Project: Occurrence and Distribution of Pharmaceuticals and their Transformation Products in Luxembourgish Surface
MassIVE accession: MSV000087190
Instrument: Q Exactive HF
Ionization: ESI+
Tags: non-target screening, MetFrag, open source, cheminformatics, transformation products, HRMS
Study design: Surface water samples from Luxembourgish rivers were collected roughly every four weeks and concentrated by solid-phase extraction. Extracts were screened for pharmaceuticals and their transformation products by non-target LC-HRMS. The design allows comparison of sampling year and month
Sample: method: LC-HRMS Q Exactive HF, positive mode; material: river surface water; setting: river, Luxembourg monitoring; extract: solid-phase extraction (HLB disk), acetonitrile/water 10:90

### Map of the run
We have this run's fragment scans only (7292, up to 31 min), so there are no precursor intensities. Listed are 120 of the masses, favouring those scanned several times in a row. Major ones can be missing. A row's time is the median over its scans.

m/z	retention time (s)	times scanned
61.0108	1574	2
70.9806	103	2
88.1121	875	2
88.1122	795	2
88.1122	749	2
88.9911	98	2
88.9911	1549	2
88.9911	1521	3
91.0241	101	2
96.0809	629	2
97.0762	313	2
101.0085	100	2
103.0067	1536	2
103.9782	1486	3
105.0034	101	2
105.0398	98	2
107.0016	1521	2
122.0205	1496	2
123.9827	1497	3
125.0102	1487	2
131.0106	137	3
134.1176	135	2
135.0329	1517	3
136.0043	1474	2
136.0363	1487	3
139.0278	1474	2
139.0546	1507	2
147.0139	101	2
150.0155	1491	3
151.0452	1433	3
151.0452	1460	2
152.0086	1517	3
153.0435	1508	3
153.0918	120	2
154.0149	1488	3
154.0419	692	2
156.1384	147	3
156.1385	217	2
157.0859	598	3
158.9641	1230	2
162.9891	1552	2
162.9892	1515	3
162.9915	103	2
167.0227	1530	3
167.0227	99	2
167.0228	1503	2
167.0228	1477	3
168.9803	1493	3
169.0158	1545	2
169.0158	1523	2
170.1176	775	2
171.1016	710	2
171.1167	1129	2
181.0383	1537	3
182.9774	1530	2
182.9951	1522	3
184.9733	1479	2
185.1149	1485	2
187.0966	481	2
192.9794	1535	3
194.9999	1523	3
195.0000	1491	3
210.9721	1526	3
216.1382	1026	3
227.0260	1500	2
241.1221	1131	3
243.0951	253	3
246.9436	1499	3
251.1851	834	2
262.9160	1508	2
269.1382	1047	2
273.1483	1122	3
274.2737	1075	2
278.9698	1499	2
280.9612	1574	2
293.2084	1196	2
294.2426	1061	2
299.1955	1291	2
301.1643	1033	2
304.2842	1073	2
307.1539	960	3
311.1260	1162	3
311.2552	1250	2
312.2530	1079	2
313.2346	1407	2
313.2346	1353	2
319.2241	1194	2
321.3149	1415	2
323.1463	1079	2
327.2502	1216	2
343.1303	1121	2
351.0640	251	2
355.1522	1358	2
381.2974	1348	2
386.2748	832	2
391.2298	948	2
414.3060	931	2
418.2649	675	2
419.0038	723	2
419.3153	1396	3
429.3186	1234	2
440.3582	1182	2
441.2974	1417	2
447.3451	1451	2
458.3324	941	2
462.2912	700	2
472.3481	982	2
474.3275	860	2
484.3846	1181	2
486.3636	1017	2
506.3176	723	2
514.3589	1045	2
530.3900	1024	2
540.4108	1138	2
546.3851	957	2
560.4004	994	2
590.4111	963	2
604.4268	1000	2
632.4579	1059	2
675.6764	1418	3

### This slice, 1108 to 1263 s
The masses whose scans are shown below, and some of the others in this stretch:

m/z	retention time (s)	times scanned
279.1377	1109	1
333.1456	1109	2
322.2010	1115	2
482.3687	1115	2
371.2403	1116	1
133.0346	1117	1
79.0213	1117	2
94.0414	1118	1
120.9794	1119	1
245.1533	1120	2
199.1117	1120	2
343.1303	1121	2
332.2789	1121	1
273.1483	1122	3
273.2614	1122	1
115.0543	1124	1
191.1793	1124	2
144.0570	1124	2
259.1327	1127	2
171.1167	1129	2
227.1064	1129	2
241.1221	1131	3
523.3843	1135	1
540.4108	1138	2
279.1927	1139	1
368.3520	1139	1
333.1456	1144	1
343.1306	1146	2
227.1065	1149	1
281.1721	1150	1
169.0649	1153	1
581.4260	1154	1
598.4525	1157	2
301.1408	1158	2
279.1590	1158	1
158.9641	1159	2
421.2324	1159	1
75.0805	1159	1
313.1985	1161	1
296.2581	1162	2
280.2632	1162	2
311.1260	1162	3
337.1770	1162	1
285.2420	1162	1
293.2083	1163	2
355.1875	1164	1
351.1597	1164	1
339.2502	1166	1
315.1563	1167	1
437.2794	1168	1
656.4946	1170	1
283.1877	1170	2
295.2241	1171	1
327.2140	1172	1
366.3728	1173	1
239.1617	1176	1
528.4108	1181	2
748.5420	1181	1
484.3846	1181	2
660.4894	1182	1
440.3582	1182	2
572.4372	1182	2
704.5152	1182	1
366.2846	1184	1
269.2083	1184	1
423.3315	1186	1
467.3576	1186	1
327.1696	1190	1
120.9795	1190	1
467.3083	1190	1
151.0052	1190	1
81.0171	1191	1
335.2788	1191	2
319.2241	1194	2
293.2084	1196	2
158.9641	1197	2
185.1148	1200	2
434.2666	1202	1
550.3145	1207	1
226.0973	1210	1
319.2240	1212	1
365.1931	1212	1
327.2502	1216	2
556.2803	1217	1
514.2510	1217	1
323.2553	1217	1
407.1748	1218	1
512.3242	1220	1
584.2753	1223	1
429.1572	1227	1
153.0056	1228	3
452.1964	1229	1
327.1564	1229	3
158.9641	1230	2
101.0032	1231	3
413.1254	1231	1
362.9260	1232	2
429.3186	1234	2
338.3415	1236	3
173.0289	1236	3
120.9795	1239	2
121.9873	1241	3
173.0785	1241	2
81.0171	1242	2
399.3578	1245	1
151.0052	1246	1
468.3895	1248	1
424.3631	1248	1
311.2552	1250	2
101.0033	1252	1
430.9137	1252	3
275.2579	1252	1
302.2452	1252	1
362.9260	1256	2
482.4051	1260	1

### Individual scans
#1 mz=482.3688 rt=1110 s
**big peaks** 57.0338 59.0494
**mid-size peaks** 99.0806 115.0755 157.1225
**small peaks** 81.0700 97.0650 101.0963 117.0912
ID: Likely formula C24H48O8 ([M+NH4]+, ion C24H52NO8+). (p = 0.89). Likely class: Organooxygen compounds.
Assigned peaks: m/z 157.1225 C9H17O2+; m/z 117.0912 C6H13O2+; m/z 115.0755 C6H11O2+; m/z 101.0963 C6H13O+; m/z 99.0806 C6H11O+; m/z 81.0700 C6H9+; m/z 59.0494 C3H7O+; m/z 57.0338 C3H5O+
Ranked candidates for C24H48O8 [M+NH4]+: C=CCOCC(C)OCC(C)OCC(C)OCC(C)OCC(C)OCC(C)OCC(C)O (in silico) (0.22); something else (0.78)

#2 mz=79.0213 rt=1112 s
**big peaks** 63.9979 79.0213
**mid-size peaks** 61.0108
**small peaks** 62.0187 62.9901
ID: Best structure, with high confidence: Dimethyl sulfoxide, C[S+](C)[O-] (C2H6OS, [M+H]+). (p = 0.90).
Assigned peaks: m/z 79.0213 precursor; m/z 61.0108 C2H5S+ (H2O lost)
Ranked candidates for C2H6OS [M+H]+: Dimethyl sulfoxide, C[S+](C)[O-] (0.90); something else (0.10)

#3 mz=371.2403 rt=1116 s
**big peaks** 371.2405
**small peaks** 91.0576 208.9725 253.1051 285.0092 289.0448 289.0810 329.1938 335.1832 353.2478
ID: Mass differences fit C3H6 to 329.1938. No formula scored well. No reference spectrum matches.

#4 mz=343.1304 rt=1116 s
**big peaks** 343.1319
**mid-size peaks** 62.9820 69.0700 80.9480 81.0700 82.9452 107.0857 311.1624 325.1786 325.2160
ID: Likely formula C18H24O4 ([M+K]+, ion C18H24KO4+). Another ion of the same compound would help confirm this. (p = 0.80).
Assigned peaks: m/z 343.1319 precursor; m/z 107.0857 C8H11+; m/z 81.0700 C6H9+; m/z 69.0700 C5H9+

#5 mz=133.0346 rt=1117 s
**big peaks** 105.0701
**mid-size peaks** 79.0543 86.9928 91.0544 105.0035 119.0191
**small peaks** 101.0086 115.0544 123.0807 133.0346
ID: Likely magnesium adduct ion: MgC3H9O4+. This scan alone may not settle the call. (p = 0.81)

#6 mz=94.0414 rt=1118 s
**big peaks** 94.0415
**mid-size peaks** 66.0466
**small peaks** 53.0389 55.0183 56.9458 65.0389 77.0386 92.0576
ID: Mass differences fit CO to 66.0466. By mass alone: 65.0389 C5H5+, 53.0389 C4H5+. No formula scored well. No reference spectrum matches.

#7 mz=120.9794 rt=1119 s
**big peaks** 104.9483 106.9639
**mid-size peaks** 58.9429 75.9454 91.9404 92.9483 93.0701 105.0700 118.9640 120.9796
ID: Reads as inorganic or metal-containing ion. (p = 0.80)

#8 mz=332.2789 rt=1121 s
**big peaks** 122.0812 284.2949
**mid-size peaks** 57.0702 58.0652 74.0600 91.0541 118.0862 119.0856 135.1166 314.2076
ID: The ion is C18H38NO4+. This scan alone may not settle the call. (p = 0.95).
Assigned peaks: m/z 135.1166 C10H15+; m/z 119.0856 C9H11+; m/z 91.0541 C7H7+; m/z 57.0702 C4H9+

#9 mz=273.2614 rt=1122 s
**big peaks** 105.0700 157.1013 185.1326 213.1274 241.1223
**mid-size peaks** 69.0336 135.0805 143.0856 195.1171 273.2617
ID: No formula scored well. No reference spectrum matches.

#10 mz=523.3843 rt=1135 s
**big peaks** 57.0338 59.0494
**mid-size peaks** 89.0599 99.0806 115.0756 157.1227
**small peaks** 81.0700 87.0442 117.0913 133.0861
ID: The ion is C27H55O9+. (p = 0.94).
Assigned peaks: m/z 157.1227 C9H17O2+; m/z 133.0861 C6H13O3+; m/z 117.0913 C6H13O2+; m/z 115.0756 C6H11O2+; m/z 99.0806 C6H11O+; m/z 89.0599 C4H9O2+; m/z 81.0700 C6H9+; m/z 59.0494 C3H7O+; m/z 57.0338 C3H5O+

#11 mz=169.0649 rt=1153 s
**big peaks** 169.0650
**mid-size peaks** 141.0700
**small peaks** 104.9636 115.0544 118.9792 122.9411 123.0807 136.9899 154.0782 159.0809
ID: The ion is C12H9O+. Possibly formed in the source. (p = 0.93).
Assigned peaks: m/z 169.0650 precursor; m/z 141.0700 C11H9+ (CO lost); m/z 115.0544 C9H7+ (C3H2O lost)

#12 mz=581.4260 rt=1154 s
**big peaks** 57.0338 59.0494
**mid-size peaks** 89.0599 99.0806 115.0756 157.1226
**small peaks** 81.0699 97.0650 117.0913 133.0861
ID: The ion is C30H61O10+. (p = 0.96).
Assigned peaks: m/z 157.1226 C9H17O2+; m/z 133.0861 C6H13O3+; m/z 117.0913 C6H13O2+; m/z 115.0756 C6H11O2+; m/z 99.0806 C6H11O+; m/z 89.0599 C4H9O2+; m/z 81.0699 C6H9+; m/z 59.0494 C3H7O+; m/z 57.0338 C3H5O+

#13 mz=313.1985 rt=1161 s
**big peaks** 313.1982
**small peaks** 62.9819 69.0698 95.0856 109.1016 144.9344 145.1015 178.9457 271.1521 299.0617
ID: Mass differences fit C3H6 to 271.1521. By mass alone: 145.1015 C11H13+, 109.1016 C8H13+, 95.0856 C7H11+, 69.0698 C5H9+. No formula scored well. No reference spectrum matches.

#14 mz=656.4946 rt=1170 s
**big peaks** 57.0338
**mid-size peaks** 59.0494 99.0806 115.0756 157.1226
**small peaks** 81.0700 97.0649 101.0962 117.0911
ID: Likely formula C33H66O11 ([M+NH4]+, ion C33H70NO11+). (p = 0.96).
Assigned peaks: m/z 157.1226 C9H17O2+; m/z 117.0911 C6H13O2+; m/z 115.0756 C6H11O2+; m/z 99.0806 C6H11O+; m/z 81.0700 C6H9+; m/z 59.0494 C3H7O+; m/z 57.0338 C3H5O+
Ranked candidates for C33H66O11 [M+NH4]+: C=CCOCC(C)OCC(C)OCC(C)OCC(C)OCC(C)OCC(C)OCC(C)OCC(C)OCC(C)OCC(C)O (in silico) (0.10); C=CCOC(C)COC(C)COC(C)COC(C)COC(C)COC(C)COC(C)COC(C)COC(C)COC(C)CO (in silico) (0.08); CCC(C)(C)C(=O)OCC(C)OCC(C)OCC(C)OCC(C)OCC(C)OCC(C)OCC(C)OCC(C)OCC(C)O (0.03); C=CCOCCCOCCCOCCCOCCCOCCCOCCCOCCCOCCCOCCCOCC(C)O (0.03); something else (0.76)

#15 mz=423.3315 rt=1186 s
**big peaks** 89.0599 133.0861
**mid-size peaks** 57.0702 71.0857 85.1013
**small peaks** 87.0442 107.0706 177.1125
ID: [M+H]+ of C22H46O7; a weak lead is CCCCCCCCCCOCCOCCOCCOCCOCCOCCO or something close to it. (p = 0.60). Likely class: Organooxygen compounds.
Assigned peaks: m/z 177.1125 C8H17O4+; m/z 133.0861 C6H13O3+; m/z 89.0599 C4H9O2+; m/z 85.1013 C6H13+; m/z 71.0857 C5H11+; m/z 57.0702 C4H9+

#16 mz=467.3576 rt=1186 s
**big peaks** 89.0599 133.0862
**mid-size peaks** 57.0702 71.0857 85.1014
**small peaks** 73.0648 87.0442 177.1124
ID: [M+H]+ of C24H50O8; a weak lead is CCCCCCCCCCOCCOCCOCCOCCOCCOCCOCCO or something close to it. (p = 0.56). Likely class: Organooxygen compounds.
Assigned peaks: m/z 177.1124 C8H17O4+; m/z 133.0862 C6H13O3+; m/z 89.0599 C4H9O2+; m/z 85.1014 C6H13+; m/z 71.0857 C5H11+; m/z 57.0702 C4H9+

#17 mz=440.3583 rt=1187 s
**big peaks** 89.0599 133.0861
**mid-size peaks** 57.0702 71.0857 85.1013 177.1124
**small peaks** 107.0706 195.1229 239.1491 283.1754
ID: Appears at about the same time as scan 15, and the two masses fit one molecule, C22H46O7, as [M+H]+ there and [M+NH4]+ here. [M+NH4]+ of C22H46O7; a weak lead is CCCCCCCCCCOCCOCCOCCOCCOCCOCCO or something close to it. (p = 0.63). Likely class: Organooxygen compounds.
Assigned peaks: m/z 283.1754 C12H27O7+; m/z 177.1124 C8H17O4+; m/z 133.0861 C6H13O3+; m/z 89.0599 C4H9O2+; m/z 85.1013 C6H13+; m/z 71.0857 C5H11+; m/z 57.0702 C4H9+

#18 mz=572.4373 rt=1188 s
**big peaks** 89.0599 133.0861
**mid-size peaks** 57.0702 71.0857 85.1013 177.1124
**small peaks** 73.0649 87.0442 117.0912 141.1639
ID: [M+NH4]+ of C28H58O10; a weak lead is CCCCCCCCCCOCCOCCOCCOCCOCCOCCOCCOCCOCCO or something close to it. (p = 0.54). Likely class: Organooxygen compounds.
Assigned peaks: m/z 177.1124 C8H17O4+; m/z 133.0861 C6H13O3+; m/z 89.0599 C4H9O2+; m/z 87.0442 C4H7O2+; m/z 85.1013 C6H13+; m/z 71.0857 C5H11+; m/z 57.0702 C4H9+

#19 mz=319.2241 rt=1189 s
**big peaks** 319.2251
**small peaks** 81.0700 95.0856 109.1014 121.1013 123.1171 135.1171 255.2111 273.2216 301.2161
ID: Ion formula probably C18H32NaO3+. This scan alone may not settle the call. (p = 0.73).
Assigned peaks: m/z 319.2251 precursor; m/z 135.1171 C10H15+; m/z 123.1171 C9H15+; m/z 121.1013 C9H13+; m/z 109.1014 C8H13+; m/z 95.0856 C7H11+; m/z 81.0700 C6H9+

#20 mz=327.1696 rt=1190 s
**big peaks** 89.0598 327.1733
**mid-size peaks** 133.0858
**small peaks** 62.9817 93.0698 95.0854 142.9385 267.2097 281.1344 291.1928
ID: Mass differences fit HCl to 291.1928. By mass alone: 95.0854 C7H11+, 93.0698 C7H9+, 89.0598 C4H9O2+. No formula scored well. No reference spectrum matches.

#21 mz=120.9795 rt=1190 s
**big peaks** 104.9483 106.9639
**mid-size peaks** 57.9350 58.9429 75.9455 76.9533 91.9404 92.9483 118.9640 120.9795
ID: Reads as inorganic or metal-containing ion. (p = 0.80)

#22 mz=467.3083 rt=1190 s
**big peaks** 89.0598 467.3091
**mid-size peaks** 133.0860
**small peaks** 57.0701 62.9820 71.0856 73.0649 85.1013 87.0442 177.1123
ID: By mass alone: 89.0598 C4H9O2+, 87.0442 C4H7O2+, 85.1013 C6H13+, 71.0856 C5H11+, 57.0701 C4H9+. No formula scored well. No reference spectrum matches.

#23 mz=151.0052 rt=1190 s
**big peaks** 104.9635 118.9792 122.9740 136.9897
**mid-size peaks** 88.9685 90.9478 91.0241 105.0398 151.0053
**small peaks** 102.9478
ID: Likely iron adduct ion: FeC3H11O3+. (p = 0.97)

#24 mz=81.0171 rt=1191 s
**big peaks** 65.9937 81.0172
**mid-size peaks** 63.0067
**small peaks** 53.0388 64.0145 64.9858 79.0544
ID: Mass differences fit H2O to 63.0067. No formula scored well. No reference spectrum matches.

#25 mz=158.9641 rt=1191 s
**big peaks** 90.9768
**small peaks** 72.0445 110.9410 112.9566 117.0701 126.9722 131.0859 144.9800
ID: Reads as salt cluster ion. (p = 0.80)

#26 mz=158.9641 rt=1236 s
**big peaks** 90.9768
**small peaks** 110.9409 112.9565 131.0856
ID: Reads as salt cluster ion. (p = 0.80)

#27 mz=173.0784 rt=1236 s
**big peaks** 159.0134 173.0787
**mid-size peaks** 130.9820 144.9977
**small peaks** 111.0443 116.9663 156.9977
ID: Ion formula probably C6H14NaO4+. Another ion of the same compound would help confirm this. Much of the strong signal is not assigned to this ion.

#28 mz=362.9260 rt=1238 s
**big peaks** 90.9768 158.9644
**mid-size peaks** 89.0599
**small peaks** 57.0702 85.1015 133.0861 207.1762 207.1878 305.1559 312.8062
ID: Reads as salt cluster ion. (p = 0.94)

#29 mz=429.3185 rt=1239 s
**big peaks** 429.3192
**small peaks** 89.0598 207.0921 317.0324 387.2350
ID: The ion is C22H46NaO6+. Another ion of the same compound would help confirm this.

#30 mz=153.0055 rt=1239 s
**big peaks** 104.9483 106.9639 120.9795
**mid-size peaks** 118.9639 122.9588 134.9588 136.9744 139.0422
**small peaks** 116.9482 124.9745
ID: Reads as inorganic or metal-containing ion. (p = 0.80)

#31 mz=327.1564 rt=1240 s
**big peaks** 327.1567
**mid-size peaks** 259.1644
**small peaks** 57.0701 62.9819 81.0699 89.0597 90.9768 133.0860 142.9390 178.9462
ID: Ion formula probably C18H24NaO4+. This scan alone may not settle the call.

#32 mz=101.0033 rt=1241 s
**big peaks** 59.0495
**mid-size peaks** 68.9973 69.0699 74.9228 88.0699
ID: The ion is C2H6NaOS+. Another ion of the same compound would help confirm this.

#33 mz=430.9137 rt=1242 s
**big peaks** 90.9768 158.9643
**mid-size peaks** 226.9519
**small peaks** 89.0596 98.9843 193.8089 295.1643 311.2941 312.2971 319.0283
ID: Reads as salt cluster ion. (p = 0.84)

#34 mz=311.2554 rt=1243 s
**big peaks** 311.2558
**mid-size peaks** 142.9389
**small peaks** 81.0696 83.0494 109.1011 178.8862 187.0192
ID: The ion is C17H36NaO3+. Another ion of the same compound would help confirm this.

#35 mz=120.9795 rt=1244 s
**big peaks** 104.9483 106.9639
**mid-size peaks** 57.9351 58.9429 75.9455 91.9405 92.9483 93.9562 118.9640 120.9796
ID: Reads as inorganic or metal-containing ion. (p = 0.80)

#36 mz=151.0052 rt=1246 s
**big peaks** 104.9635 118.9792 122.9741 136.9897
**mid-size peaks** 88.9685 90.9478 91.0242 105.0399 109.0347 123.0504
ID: Likely iron adduct ion: FeC3H11O3+. (p = 0.97)

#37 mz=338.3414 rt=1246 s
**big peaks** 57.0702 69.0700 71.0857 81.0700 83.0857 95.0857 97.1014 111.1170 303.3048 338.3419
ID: Likely formula C22H43NO ([M+H]+, ion C22H44NO+). (p = 0.95).
Assigned peaks: m/z 338.3419 precursor; m/z 303.3048 C22H39+ (H2O + NH3 lost); m/z 111.1170 C8H15+; m/z 97.1014 C7H13+; m/z 95.0857 C7H11+; m/z 83.0857 C6H11+; m/z 81.0700 C6H9+; m/z 71.0857 C5H11+; m/z 69.0700 C5H9+; m/z 57.0702 C4H9+

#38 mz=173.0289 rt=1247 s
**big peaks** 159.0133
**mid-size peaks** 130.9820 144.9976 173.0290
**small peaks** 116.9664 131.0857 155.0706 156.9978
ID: Mass differences fit C2H4 to 144.9976. No formula scored well. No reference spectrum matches.

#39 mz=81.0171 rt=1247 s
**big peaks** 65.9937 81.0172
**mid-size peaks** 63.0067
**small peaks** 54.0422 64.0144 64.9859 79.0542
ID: Mass differences fit H2O to 63.0067. No formula scored well. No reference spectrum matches.

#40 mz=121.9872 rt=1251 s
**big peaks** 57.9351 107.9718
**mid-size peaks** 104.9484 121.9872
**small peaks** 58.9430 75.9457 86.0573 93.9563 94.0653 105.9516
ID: Reads as inorganic or metal-containing ion. (p = 0.80)

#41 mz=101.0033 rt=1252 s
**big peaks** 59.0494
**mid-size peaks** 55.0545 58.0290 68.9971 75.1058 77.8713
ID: The ion is C2H6NaOS+. Another ion of the same compound would help confirm this.

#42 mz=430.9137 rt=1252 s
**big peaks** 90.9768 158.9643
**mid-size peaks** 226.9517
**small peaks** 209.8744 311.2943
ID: Reads as salt cluster ion. (p = 0.84)

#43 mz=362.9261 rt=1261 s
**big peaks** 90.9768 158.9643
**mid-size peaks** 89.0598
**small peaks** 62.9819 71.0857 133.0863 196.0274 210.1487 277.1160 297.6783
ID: Reads as salt cluster ion. (p = 0.94)

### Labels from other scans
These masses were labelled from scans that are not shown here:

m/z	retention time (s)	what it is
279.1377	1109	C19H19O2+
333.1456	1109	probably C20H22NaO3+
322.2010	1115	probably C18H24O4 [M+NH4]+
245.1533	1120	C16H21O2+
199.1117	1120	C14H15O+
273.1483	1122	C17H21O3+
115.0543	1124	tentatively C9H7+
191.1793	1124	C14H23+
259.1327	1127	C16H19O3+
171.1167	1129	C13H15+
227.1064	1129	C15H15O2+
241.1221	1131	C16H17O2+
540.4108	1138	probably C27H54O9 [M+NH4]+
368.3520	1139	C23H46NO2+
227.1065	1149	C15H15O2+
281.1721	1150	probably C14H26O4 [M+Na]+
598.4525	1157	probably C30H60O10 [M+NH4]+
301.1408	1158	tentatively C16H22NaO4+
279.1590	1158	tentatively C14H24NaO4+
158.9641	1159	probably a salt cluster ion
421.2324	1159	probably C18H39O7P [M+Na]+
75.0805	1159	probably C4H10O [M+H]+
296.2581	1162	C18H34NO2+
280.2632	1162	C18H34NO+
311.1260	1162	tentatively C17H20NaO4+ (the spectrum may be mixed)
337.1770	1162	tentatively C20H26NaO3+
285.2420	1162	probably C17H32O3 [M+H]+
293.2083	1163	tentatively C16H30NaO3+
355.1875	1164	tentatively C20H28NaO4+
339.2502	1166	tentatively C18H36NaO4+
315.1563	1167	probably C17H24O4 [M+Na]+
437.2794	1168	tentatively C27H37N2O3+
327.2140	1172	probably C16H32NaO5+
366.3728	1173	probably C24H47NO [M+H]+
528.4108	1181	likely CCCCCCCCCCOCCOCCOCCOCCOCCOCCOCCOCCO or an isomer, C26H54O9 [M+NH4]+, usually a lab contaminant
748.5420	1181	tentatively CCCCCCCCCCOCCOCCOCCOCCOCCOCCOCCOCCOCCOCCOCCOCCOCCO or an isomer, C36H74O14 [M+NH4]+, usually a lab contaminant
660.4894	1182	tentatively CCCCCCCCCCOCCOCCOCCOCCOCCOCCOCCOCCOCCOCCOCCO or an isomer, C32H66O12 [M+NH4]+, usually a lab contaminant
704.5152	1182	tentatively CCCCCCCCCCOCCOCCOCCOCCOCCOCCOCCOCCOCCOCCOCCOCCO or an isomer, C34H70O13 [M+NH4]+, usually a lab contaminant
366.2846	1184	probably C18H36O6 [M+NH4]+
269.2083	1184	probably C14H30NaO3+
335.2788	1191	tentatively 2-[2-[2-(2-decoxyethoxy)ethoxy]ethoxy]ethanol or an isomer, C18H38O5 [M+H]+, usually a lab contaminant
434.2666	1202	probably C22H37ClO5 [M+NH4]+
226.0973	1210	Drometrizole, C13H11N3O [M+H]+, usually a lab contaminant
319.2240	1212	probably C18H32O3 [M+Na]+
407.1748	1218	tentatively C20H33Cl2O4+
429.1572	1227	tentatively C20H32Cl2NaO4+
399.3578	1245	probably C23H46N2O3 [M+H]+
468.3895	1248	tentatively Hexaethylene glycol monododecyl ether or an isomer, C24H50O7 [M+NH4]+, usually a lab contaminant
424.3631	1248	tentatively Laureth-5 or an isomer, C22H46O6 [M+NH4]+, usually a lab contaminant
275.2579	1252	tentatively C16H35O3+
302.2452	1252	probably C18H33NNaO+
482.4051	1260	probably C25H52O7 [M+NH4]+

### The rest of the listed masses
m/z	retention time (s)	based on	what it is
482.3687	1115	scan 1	probably C24H48O8 [M+NH4]+
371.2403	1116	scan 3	not assigned
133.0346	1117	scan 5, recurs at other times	probably a magnesium adduct ion (perhaps background, or a peak's tail)
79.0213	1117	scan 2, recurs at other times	Dimethyl sulfoxide, C2H6OS [M+H]+, usually a lab contaminant (perhaps background, or a peak's tail)
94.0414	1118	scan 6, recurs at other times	not assigned (perhaps background, or a peak's tail)
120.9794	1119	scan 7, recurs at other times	probably an inorganic or metal-containing ion (perhaps background, or a peak's tail)
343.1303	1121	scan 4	probably C18H24O4 [M+K]+
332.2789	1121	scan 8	probably C18H38NO4+
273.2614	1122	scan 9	not assigned
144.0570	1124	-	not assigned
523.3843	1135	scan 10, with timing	probably [M+H]+ of the molecule that gives 540.4108 (C27H54O9)
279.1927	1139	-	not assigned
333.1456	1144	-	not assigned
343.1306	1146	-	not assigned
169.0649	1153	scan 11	probably C12H9O+
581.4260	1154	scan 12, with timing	probably [M+H]+ of the molecule that gives 598.4525 (C30H60O10)
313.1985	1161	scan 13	not assigned
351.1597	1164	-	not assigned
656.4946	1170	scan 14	probably C33H66O11 [M+NH4]+
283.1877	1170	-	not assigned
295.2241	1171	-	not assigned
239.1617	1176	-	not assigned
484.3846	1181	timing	probably [M+NH4]+ of the molecule that gives 467.3576 (tentatively CCCCCCCCCCOCCOCCOCCOCCOCCOCCOCCO or an isomer), usually a lab contaminant
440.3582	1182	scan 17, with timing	probably [M+NH4]+ of the molecule that gives 423.3315 (tentatively CCCCCCCCCCOCCOCCOCCOCCOCCOCCO or an isomer), usually a lab contaminant
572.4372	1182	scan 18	tentatively CCCCCCCCCCOCCOCCOCCOCCOCCOCCOCCOCCOCCO or an isomer, C28H58O10 [M+NH4]+, usually a lab contaminant
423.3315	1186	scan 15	tentatively CCCCCCCCCCOCCOCCOCCOCCOCCOCCO or an isomer, C22H46O7 [M+H]+, usually a lab contaminant
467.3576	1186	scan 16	tentatively CCCCCCCCCCOCCOCCOCCOCCOCCOCCOCCO or an isomer, C24H50O8 [M+H]+, usually a lab contaminant
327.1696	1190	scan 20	not assigned
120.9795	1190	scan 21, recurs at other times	probably an inorganic or metal-containing ion (perhaps background, or a peak's tail)
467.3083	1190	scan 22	not assigned
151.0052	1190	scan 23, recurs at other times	probably an iron adduct ion (perhaps background, or a peak's tail)
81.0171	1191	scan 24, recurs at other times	not assigned (perhaps background, or a peak's tail)
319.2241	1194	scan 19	tentatively C18H32NaO3+
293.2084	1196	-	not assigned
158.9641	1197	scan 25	probably a salt cluster ion
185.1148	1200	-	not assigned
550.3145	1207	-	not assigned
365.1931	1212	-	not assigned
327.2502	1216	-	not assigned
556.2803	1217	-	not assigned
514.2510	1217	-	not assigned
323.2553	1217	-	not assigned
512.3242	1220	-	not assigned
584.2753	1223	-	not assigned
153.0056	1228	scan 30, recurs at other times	probably an inorganic or metal-containing ion (perhaps background, or a peak's tail)
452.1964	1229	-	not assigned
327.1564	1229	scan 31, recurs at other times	tentatively C18H24NaO4+ (perhaps background, or a peak's tail)
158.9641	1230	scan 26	probably a salt cluster ion
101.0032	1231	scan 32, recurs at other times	probably C2H6NaOS+ (perhaps background, or a peak's tail)
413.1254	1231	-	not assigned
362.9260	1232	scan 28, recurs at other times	probably a salt cluster ion (perhaps background, or a peak's tail)
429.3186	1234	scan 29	probably C22H46NaO6+
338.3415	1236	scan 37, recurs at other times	probably C22H43NO [M+H]+ (perhaps background, or a peak's tail)
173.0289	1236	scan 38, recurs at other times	not assigned (perhaps background, or a peak's tail)
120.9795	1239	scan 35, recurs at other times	probably an inorganic or metal-containing ion (perhaps background, or a peak's tail)
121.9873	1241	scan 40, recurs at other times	probably an inorganic or metal-containing ion (perhaps background, or a peak's tail)
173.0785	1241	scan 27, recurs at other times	tentatively C6H14NaO4+ (the spectrum may be mixed) (perhaps background, or a peak's tail)
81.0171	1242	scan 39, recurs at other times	not assigned (perhaps background, or a peak's tail)
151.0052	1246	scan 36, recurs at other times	probably an iron adduct ion (perhaps background, or a peak's tail)
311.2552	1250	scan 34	probably C17H36NaO3+
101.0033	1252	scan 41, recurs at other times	probably C2H6NaOS+ (perhaps background, or a peak's tail)
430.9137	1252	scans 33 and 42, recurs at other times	probably a salt cluster ion (perhaps background, or a peak's tail)
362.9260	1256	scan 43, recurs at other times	probably a salt cluster ion (perhaps background, or a peak's tail)

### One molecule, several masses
- At 1138 s, 2 masses probably come from one molecule, C27H54O9: 540.4108 [M+NH4]+ and 523.3843 [M+H]+.
- At 1157 s, 2 masses probably come from one molecule, C30H60O10: 598.4525 [M+NH4]+ and 581.4260 [M+H]+.
- At 1186 s, 2 masses probably come from one molecule, tentatively CCCCCCCCCCOCCOCCOCCOCCOCCOCCO or an isomer (C22H46O7), usually a lab contaminant: 423.3315 [M+H]+ and 440.3582 [M+NH4]+.
- At 1186 s, 2 masses probably come from one molecule, tentatively CCCCCCCCCCOCCOCCOCCOCCOCCOCCOCCO or an isomer (C24H50O8), usually a lab contaminant: 467.3576 [M+H]+ and 484.3846 [M+NH4]+.